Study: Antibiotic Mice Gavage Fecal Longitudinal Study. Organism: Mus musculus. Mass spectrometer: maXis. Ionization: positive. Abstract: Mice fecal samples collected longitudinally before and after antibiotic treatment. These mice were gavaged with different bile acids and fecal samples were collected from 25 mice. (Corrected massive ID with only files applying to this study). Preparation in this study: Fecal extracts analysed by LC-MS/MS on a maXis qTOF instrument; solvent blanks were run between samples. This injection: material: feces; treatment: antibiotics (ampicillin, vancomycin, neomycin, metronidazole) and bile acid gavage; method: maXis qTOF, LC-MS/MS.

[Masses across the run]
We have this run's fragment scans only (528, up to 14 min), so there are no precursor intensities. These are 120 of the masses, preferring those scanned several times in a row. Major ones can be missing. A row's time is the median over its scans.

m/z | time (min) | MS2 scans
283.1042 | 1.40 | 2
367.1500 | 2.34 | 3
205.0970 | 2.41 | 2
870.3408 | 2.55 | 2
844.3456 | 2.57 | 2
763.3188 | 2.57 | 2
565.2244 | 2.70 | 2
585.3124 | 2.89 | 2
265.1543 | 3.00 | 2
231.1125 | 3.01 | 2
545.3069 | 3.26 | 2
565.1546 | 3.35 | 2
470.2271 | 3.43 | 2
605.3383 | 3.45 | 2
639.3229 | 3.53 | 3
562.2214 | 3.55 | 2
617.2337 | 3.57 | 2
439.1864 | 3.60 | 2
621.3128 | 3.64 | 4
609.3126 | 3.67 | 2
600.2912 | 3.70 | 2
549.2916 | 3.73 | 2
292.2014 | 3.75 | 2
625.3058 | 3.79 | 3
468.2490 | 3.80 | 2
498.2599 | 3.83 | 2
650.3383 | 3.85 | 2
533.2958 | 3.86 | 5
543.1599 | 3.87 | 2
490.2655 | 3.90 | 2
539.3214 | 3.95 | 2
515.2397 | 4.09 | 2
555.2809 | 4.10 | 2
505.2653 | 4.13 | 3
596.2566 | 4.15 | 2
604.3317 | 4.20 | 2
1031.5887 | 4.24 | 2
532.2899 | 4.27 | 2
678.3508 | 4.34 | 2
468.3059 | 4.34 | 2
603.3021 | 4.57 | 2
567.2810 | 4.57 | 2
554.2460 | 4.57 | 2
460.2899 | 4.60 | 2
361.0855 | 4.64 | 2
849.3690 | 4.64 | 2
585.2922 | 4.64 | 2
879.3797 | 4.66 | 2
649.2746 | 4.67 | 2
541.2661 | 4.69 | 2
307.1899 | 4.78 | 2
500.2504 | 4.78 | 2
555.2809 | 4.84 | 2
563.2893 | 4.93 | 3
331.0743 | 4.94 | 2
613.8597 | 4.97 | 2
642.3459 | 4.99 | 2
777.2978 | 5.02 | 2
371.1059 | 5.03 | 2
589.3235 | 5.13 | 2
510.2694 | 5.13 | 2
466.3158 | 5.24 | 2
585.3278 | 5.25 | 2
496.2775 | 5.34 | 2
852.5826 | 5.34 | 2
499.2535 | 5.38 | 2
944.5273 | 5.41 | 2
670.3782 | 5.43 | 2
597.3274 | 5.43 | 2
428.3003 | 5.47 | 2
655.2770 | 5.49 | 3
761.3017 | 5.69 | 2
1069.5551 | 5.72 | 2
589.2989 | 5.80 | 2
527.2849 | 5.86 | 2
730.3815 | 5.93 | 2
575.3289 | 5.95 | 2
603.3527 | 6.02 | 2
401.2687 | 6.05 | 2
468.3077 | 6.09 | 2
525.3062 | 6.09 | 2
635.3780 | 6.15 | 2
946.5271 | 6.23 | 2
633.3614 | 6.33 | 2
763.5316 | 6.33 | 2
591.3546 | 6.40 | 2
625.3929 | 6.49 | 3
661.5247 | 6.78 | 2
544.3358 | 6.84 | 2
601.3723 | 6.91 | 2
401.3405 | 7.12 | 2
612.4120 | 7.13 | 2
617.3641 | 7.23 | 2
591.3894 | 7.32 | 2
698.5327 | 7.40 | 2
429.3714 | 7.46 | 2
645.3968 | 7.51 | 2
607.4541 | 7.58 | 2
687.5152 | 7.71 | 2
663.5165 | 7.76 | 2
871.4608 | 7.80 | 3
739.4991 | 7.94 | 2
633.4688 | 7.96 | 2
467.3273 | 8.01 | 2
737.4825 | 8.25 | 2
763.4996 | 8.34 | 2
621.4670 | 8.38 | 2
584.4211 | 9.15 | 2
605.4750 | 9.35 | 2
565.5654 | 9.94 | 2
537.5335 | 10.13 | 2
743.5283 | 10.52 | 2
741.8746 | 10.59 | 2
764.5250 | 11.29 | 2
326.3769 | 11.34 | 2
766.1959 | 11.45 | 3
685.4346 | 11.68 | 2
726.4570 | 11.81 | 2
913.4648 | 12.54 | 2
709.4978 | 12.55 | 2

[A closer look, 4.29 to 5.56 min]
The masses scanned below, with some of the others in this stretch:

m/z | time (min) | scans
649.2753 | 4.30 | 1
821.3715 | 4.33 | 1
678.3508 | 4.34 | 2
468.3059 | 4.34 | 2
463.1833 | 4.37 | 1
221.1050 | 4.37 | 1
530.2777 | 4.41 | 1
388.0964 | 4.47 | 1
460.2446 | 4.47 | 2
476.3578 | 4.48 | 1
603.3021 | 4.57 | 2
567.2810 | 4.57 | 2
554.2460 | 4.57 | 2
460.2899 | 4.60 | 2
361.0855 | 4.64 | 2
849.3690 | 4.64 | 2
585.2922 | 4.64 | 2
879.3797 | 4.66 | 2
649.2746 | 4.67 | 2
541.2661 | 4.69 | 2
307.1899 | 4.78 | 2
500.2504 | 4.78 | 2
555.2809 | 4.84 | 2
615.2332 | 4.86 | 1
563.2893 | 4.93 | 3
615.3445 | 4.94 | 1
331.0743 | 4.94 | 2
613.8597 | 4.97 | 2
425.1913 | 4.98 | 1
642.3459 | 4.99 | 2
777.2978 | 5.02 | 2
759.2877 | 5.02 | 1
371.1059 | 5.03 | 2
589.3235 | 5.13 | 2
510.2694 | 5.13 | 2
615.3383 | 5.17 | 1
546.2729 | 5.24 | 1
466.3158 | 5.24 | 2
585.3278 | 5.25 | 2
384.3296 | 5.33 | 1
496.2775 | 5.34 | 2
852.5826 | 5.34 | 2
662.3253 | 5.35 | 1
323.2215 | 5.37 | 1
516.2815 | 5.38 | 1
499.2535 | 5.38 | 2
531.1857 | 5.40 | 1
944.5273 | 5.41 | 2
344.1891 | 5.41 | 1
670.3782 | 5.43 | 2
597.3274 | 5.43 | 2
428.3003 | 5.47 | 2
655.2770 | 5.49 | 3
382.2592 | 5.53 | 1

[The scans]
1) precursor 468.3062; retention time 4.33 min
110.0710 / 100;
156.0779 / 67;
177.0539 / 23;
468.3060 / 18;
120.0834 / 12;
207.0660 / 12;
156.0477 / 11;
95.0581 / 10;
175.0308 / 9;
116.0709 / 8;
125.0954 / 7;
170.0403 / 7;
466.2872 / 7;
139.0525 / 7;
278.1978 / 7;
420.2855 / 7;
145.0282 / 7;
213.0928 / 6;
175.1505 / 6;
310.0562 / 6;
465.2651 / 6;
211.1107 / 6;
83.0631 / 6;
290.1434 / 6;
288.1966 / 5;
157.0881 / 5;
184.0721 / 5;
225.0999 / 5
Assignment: C24H42N3O6+; most likely C24H41N3O6 as [M+H]+. No structure assigned. Confidence 0.76.
Peak formulas, by exact mass:
468.3060 C24H42N3O6+ (precursor)
420.2855 C23H38N3O4+ loss of CH4O2
288.1966 C18H26NO2+
211.1107 C15H15O+
207.0660 C11H11O4+
177.0539 C10H9O3+
145.0282 C9H5O2+
125.0954 C8H13O+
116.0709 C5H10NO2+
110.0710 C5H8N3+

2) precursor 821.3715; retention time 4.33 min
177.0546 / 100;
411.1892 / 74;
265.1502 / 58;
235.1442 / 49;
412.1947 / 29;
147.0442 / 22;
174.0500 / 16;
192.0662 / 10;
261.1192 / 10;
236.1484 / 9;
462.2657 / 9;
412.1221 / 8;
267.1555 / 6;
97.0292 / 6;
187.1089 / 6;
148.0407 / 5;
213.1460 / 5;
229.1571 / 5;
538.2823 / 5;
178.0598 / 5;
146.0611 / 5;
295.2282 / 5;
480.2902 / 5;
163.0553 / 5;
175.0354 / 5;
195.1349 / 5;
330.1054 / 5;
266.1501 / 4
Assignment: Tentative composition C46H53N4O10+. Confidence 0.90.
Peak formulas, by exact mass:
412.1221 C18H22NO10+
266.1501 C13H20N3O3+
265.1502 C9H21N4O5+
261.1192 C9H17N4O5+
235.1442 C13H19N2O2+
195.1349 C7H19N2O4+
192.0662 C10H10NO3+
177.0546 C10H9O3+
175.0354 C5H7N2O5+
174.0500 C5H8N3O4+
147.0442 C9H7O2+
97.0292 C5H5O2+

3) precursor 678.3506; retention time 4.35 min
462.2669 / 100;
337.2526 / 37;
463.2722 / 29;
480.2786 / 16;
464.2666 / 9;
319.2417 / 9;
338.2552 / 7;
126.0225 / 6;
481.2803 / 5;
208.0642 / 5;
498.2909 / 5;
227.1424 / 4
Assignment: C32H56NO12S+; most likely C32H55NO12S as [M+H]+. No structure assigned. Confidence 0.95.
Structure candidates for C32H55NO12S [M+H]+, most likely first:
CC(CCC(=O)NCCS(=O)(=O)O)C1CCC2C3C(O)CC4CC(OC5OC(CO)C(O)C(O)C5O)CCC4(C)C3CC(O)C12C: 43%
other: 57%
Peak formulas, by exact mass:
498.2909 C22H44NO11+
464.2666 C22H42NO7S+
462.2669 C22H40NO9+
337.2526 C24H33O+
319.2417 C24H31+
227.1424 C16H19O+
208.0642 C7H14NO4S+
126.0225 C2H8NO3S+

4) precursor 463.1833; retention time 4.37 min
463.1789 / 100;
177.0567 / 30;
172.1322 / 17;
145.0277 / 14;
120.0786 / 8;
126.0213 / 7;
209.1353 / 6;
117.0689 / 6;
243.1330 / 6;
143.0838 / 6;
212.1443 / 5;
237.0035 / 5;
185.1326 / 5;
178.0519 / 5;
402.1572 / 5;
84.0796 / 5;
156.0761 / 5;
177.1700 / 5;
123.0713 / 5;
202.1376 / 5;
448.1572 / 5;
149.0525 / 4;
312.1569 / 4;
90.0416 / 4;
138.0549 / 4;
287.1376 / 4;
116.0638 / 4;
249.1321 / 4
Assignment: By mass alone: 156.0761 C6H10N3O2+, 117.0689 C9H9+.

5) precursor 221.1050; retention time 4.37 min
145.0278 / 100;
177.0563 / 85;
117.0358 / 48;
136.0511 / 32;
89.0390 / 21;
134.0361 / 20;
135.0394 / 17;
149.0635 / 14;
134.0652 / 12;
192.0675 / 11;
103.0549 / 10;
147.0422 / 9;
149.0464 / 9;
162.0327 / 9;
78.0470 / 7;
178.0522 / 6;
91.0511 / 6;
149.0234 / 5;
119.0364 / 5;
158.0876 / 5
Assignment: Likely calcium adduct ion: CaC6H19N3O3+. Confidence 0.62.

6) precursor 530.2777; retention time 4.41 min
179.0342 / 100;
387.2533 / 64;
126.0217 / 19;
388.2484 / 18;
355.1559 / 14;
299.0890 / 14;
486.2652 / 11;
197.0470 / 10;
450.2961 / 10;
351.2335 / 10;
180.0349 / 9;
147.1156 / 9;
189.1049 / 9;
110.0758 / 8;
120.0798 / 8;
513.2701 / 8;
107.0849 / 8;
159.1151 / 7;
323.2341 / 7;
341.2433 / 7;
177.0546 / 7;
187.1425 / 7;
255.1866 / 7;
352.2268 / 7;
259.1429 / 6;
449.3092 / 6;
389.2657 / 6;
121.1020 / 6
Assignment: Tentative composition C26H44NO8S+. Confidence 0.77.
Structure candidates, most likely first:
CC(=O)C1(C)C(C(C)CCC(=O)OCCS(=O)(=O)O)CCC1C1CC2(C)CCC(=O)CC2CC1=O as [M+NH4]+: 5%
CC(C=CC(=O)NCCS(=O)(=O)O)C1CCC2C3C(O)C(O)C4CC(O)CCC4(C)C3CC(O)C12C as [M+H]+: 4%
CC(CCC(=O)OCCS(=O)(=O)O)C1CCC2C3C(=O)CC4CC(O)CCC4(C)C3CC(=O)C12C as [M+NH4]+: 3%
other: 88%
Peak formulas, by exact mass:
486.2652 C25H42O7S+•
389.2657 C24H37O4+
388.2484 C23H34NO4+
355.1559 C18H27O5S+
352.2268 C23H30NO2+
197.0470 C6H13O5S+
179.0342 C9H7O4+
177.0546 C10H9O3+
147.1156 C11H15+
121.1020 C9H13+
107.0849 C8H11+

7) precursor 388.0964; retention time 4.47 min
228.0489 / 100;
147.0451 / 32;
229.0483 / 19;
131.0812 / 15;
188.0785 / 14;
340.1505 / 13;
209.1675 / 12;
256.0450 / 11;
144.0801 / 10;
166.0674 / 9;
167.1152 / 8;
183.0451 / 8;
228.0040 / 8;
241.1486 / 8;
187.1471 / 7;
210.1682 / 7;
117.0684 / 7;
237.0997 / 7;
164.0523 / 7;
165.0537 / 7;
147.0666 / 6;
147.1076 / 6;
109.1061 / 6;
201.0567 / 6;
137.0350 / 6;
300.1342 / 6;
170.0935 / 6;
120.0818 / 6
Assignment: By mass alone: 144.0801 C10H10N+, 131.0812 C5H11N2O2+.

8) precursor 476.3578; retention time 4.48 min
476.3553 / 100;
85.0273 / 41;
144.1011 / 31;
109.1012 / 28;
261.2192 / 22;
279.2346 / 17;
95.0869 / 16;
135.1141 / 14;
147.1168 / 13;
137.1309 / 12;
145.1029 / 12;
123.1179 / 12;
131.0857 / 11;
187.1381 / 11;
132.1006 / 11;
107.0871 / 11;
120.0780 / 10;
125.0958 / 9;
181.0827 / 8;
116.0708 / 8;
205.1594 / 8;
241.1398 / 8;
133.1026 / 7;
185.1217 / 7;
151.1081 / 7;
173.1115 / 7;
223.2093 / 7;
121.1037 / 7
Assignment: Tentative composition C25H50NO7+. This scan alone may not settle the call.

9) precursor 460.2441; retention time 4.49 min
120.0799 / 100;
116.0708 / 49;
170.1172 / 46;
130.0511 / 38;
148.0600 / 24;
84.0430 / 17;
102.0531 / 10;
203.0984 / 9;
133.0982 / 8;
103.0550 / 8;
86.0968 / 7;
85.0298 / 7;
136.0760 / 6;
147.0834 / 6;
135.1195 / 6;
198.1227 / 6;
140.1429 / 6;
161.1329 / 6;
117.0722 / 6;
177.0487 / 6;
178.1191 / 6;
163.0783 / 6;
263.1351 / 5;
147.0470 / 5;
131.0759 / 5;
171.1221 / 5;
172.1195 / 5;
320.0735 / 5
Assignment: C24H34N3O6+; most likely C24H33N3O6 as [M+H]+. No structure assigned. This scan alone may not settle the call. Confidence 0.79.
Peak formulas, by exact mass:
198.1227 C9H16N3O2+
178.1191 C6H16N3O3+
170.1172 C9H16NO2+
161.1329 C12H17+
148.0600 C5H10NO4+
140.1429 C9H18N+
136.0760 C8H10NO+
120.0799 C8H10N+
116.0708 C5H10NO2+
103.0550 C8H7+
86.0968 C5H12N+

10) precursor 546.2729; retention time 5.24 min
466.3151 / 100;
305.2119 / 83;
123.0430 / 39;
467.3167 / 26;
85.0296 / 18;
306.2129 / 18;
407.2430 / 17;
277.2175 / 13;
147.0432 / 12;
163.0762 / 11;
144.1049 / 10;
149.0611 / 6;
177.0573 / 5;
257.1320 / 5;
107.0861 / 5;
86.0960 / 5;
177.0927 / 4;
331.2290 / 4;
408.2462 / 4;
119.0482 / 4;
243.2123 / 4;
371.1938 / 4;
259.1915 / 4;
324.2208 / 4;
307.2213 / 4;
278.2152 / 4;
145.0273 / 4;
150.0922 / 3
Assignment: C26H44NO9S+; most likely C26H43NO9S as [M+H]+. No structure assigned. Confidence 0.93.
Structure candidates for C26H43NO9S [M+H]+, most likely first:
C[N+](C)(C)CC(CC(=O)[O-])OC(=O)CCCCCCCCCCCCc1cc(O)cc(OS(=O)(=O)O)c1 (in silico): 22%
other: 78%
Peak formulas, by exact mass:
466.3151 C26H44NO6+ loss of SO3
305.2119 C19H29O3+
257.1320 C20H17+
177.0573 C7H13O3S+
147.0432 C9H7O2+
123.0430 C7H7O2+
107.0861 C8H11+
86.0960 C5H12N+

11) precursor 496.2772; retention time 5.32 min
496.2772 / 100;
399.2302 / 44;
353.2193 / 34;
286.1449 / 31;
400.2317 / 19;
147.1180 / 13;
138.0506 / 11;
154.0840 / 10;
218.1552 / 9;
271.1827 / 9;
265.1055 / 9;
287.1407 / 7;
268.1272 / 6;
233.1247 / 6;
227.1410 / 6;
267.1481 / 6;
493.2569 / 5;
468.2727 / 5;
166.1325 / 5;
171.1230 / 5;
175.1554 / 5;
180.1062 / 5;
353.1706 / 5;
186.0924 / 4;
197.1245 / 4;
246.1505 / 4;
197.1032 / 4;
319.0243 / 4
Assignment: Tentative composition C26H39N3NaO5+. Another ion of the same compound would help confirm this. Confidence 0.72.
Peak formulas, by exact mass:
496.2772 C26H39N3NaO5+ (precursor)
353.2193 C20H30N2NaO2+
353.1706 C20H26NaO4+
287.1407 C19H20NaO+
286.1449 C17H20NO3+
233.1247 C11H18N2NaO2+
227.1410 C14H20NaO+
154.0840 C6H13NNaO2+

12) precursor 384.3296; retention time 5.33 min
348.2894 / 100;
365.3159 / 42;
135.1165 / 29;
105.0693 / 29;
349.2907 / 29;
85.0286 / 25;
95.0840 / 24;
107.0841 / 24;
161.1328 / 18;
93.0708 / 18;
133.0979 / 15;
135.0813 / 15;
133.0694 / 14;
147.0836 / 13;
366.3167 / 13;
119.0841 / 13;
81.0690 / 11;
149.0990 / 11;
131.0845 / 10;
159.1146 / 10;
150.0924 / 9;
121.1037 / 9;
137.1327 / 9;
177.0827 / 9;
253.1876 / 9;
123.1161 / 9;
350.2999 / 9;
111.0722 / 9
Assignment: By mass alone: 161.1328 C12H17+, 137.1327 C10H17+, 135.1165 C10H15+, 123.1161 C9H15+, 105.0693 C8H9+, 85.0286 C4H5O2+, 81.0690 C6H9+.

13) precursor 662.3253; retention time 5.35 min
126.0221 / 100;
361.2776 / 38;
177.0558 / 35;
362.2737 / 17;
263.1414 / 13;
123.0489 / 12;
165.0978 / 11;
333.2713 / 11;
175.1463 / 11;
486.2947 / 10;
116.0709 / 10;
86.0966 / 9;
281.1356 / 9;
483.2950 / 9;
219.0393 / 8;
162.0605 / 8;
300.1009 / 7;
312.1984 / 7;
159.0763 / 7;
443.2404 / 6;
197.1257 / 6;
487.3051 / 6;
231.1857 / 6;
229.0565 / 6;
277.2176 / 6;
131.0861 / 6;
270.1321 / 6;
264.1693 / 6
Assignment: By mass alone: 131.0861 C10H11+, 116.0709 C5H10NO2+, 86.0966 C5H12N+.

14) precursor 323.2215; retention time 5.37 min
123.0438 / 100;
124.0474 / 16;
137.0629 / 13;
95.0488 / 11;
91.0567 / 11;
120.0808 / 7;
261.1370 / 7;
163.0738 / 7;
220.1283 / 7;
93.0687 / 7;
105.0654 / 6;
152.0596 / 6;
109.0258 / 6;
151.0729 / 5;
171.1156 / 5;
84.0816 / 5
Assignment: The ion is C19H31O4+. Confidence 0.96.
Peak formulas, by exact mass:
171.1156 C13H15+
123.0438 C7H7O2+
95.0488 C6H7O+
93.0687 C7H9+

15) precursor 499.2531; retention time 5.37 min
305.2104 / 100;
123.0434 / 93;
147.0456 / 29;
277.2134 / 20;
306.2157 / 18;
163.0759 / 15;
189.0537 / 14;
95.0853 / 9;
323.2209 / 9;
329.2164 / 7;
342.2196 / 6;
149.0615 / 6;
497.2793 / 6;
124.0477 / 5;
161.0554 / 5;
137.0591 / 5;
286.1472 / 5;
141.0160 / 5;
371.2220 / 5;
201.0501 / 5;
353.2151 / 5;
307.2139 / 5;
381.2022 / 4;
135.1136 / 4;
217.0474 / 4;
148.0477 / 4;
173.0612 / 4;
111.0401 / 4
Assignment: C25H39O10+; most likely C25H38O10 as [M+H]+. No structure assigned. Confidence 0.92.
Peak formulas, by exact mass:
371.2220 C23H31O4+
353.2151 C16H33O8+
323.2209 C19H31O4+
305.2104 C19H29O3+
189.0537 C11H9O3+
163.0759 C10H11O2+
137.0591 C8H9O2+
123.0434 C7H7O2+
95.0853 C7H11+

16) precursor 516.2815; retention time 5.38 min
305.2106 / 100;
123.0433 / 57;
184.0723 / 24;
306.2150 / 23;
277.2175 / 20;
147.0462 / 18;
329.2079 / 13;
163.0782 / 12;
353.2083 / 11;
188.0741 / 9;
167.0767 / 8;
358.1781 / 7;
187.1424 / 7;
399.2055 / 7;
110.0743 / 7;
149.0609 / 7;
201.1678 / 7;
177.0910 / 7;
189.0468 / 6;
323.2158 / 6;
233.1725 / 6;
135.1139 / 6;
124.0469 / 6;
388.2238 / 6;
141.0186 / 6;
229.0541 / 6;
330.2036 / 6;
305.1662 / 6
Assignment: Appears at about the same time as scan 15, and the two masses fit one molecule, C25H38O10, as [M+H]+ there and [M+NH4]+ here. So this ion is probably C25H42NO10+.
Peak formulas, by exact mass:
305.2106 C19H29O3+
277.2175 C18H29O2+
229.0541 C6H13O9+
177.0910 C11H13O2+
141.0186 C6H5O4+
123.0433 C7H7O2+

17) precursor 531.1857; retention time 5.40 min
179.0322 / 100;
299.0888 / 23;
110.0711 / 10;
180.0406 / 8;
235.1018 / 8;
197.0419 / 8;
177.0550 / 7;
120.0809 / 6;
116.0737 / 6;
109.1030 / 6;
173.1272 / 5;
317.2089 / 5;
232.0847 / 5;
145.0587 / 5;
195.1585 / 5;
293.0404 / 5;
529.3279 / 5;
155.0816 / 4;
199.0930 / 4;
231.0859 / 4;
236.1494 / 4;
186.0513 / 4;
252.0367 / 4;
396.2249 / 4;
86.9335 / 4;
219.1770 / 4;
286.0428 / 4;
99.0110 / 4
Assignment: The ion is C27H31O11+.

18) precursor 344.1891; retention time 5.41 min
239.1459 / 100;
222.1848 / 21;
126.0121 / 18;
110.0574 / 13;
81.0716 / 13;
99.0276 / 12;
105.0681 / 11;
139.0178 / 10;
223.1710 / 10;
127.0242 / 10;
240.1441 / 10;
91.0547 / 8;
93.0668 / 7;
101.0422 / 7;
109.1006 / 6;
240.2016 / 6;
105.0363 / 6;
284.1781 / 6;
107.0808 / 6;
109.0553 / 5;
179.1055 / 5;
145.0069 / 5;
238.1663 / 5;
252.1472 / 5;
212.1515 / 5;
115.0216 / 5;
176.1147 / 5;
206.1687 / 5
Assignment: By mass alone: 109.1006 C8H13+, 107.0808 C3H11N2O2+, 91.0547 C7H7+.

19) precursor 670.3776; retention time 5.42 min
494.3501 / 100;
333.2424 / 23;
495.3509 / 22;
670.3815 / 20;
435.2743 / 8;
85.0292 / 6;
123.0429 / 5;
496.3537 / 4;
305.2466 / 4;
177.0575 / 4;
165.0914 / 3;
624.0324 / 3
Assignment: Tentative composition C34H56NO12+.

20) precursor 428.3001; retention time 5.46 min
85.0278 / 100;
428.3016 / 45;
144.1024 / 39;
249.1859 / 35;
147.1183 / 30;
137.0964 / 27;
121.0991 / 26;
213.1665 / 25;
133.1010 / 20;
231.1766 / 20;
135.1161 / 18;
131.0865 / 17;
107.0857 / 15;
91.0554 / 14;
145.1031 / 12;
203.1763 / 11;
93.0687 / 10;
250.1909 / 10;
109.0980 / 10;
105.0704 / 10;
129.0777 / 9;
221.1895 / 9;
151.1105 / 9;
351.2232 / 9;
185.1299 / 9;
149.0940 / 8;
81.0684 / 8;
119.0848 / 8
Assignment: Fragments are those of a acylcarnitine. Mass fits CAR 16:2;O2, C23H41NO6, as [M+H]+. The places of the oxygens and of any double bond are not determined.
Peak formulas, by exact mass:
428.3016 C23H42NO6+ (precursor)
249.1859 C16H25O2+
221.1895 C15H25O+
151.1105 C10H15O+
144.1024 C7H14NO2+
137.0964 C9H13O+
135.1161 C10H15+
133.1010 C10H13+
119.0848 C9H11+
107.0857 C8H11+
105.0704 C8H9+
85.0278 C4H5O2+

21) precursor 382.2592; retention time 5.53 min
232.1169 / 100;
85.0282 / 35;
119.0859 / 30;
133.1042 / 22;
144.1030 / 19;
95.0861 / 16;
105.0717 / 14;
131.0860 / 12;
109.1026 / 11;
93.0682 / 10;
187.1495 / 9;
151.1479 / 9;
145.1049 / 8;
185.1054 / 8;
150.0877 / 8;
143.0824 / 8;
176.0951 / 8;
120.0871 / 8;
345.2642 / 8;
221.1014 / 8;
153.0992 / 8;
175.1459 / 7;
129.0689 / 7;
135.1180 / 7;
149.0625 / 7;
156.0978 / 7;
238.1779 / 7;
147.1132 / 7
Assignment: Tentative composition C21H36NO5+. Confidence 0.81.
Peak formulas, by exact mass:
232.1169 C10H18NO5+
151.1479 C11H19+
131.0860 C10H11+
129.0689 C10H9+
119.0859 C9H11+
95.0861 C7H11+
85.0282 C4H5O2+

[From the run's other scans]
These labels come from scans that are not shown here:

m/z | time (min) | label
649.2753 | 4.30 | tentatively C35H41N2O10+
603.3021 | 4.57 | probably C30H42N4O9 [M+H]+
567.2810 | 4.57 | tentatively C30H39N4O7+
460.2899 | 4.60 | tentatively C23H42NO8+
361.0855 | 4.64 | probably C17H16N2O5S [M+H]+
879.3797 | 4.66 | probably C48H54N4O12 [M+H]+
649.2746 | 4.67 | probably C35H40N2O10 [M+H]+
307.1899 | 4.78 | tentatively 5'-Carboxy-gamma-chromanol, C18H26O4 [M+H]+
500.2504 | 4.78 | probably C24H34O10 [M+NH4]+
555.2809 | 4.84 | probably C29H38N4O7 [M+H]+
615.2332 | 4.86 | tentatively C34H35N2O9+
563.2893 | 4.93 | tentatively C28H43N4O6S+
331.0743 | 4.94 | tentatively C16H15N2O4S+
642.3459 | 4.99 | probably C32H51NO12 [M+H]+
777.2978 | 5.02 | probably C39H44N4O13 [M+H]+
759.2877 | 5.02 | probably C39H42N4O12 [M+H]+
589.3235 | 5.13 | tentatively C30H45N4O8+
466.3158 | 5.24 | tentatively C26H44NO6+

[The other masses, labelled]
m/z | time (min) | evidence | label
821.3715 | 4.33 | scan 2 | tentatively C46H53N4O10+
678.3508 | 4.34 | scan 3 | probably C32H55NO12S [M+H]+
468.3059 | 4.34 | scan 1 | probably C24H41N3O6 [M+H]+
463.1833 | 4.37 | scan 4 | no label
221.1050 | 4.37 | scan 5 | probably a calcium adduct ion
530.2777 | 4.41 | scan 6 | tentatively C26H44NO8S+
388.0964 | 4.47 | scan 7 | no label
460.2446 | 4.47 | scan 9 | probably C24H33N3O6 [M+H]+
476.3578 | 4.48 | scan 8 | tentatively C25H50NO7+
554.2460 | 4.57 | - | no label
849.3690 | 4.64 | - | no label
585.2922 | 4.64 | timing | probably [M+H-H2O]+ of the molecule that gives 603.3021 (C30H42N4O9)
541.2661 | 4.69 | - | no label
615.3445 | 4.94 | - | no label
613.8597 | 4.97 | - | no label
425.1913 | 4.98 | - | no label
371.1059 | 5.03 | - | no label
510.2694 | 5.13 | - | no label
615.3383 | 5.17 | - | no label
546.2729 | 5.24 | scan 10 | probably C26H43NO9S [M+H]+
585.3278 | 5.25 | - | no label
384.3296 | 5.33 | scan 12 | no label
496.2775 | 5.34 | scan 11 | tentatively C26H39N3NaO5+
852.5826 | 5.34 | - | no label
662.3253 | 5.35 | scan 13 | no label
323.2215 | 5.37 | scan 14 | C19H31O4+
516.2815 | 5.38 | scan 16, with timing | probably [M+NH4]+ of the molecule that gives 499.2535 (C25H38O10)
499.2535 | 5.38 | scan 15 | probably C25H38O10 [M+H]+
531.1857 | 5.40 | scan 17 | probably C27H31O11+
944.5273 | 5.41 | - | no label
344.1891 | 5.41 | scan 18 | no label
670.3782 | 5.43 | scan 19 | tentatively C34H56NO12+
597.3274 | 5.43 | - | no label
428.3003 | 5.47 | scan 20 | CAR 16:2;O2, C23H41NO6 [M+H]+
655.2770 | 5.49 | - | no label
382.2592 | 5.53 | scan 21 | tentatively C21H36NO5+

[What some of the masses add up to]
- At 4.57 min, 2 masses probably come from one molecule, C30H42N4O9: 603.3021 [M+H]+ and 585.2922 [M+H-H2O]+.
- At 5.38 min, 2 masses probably come from one molecule, C25H38O10: 499.2535 [M+H]+ and 516.2815 [M+NH4]+.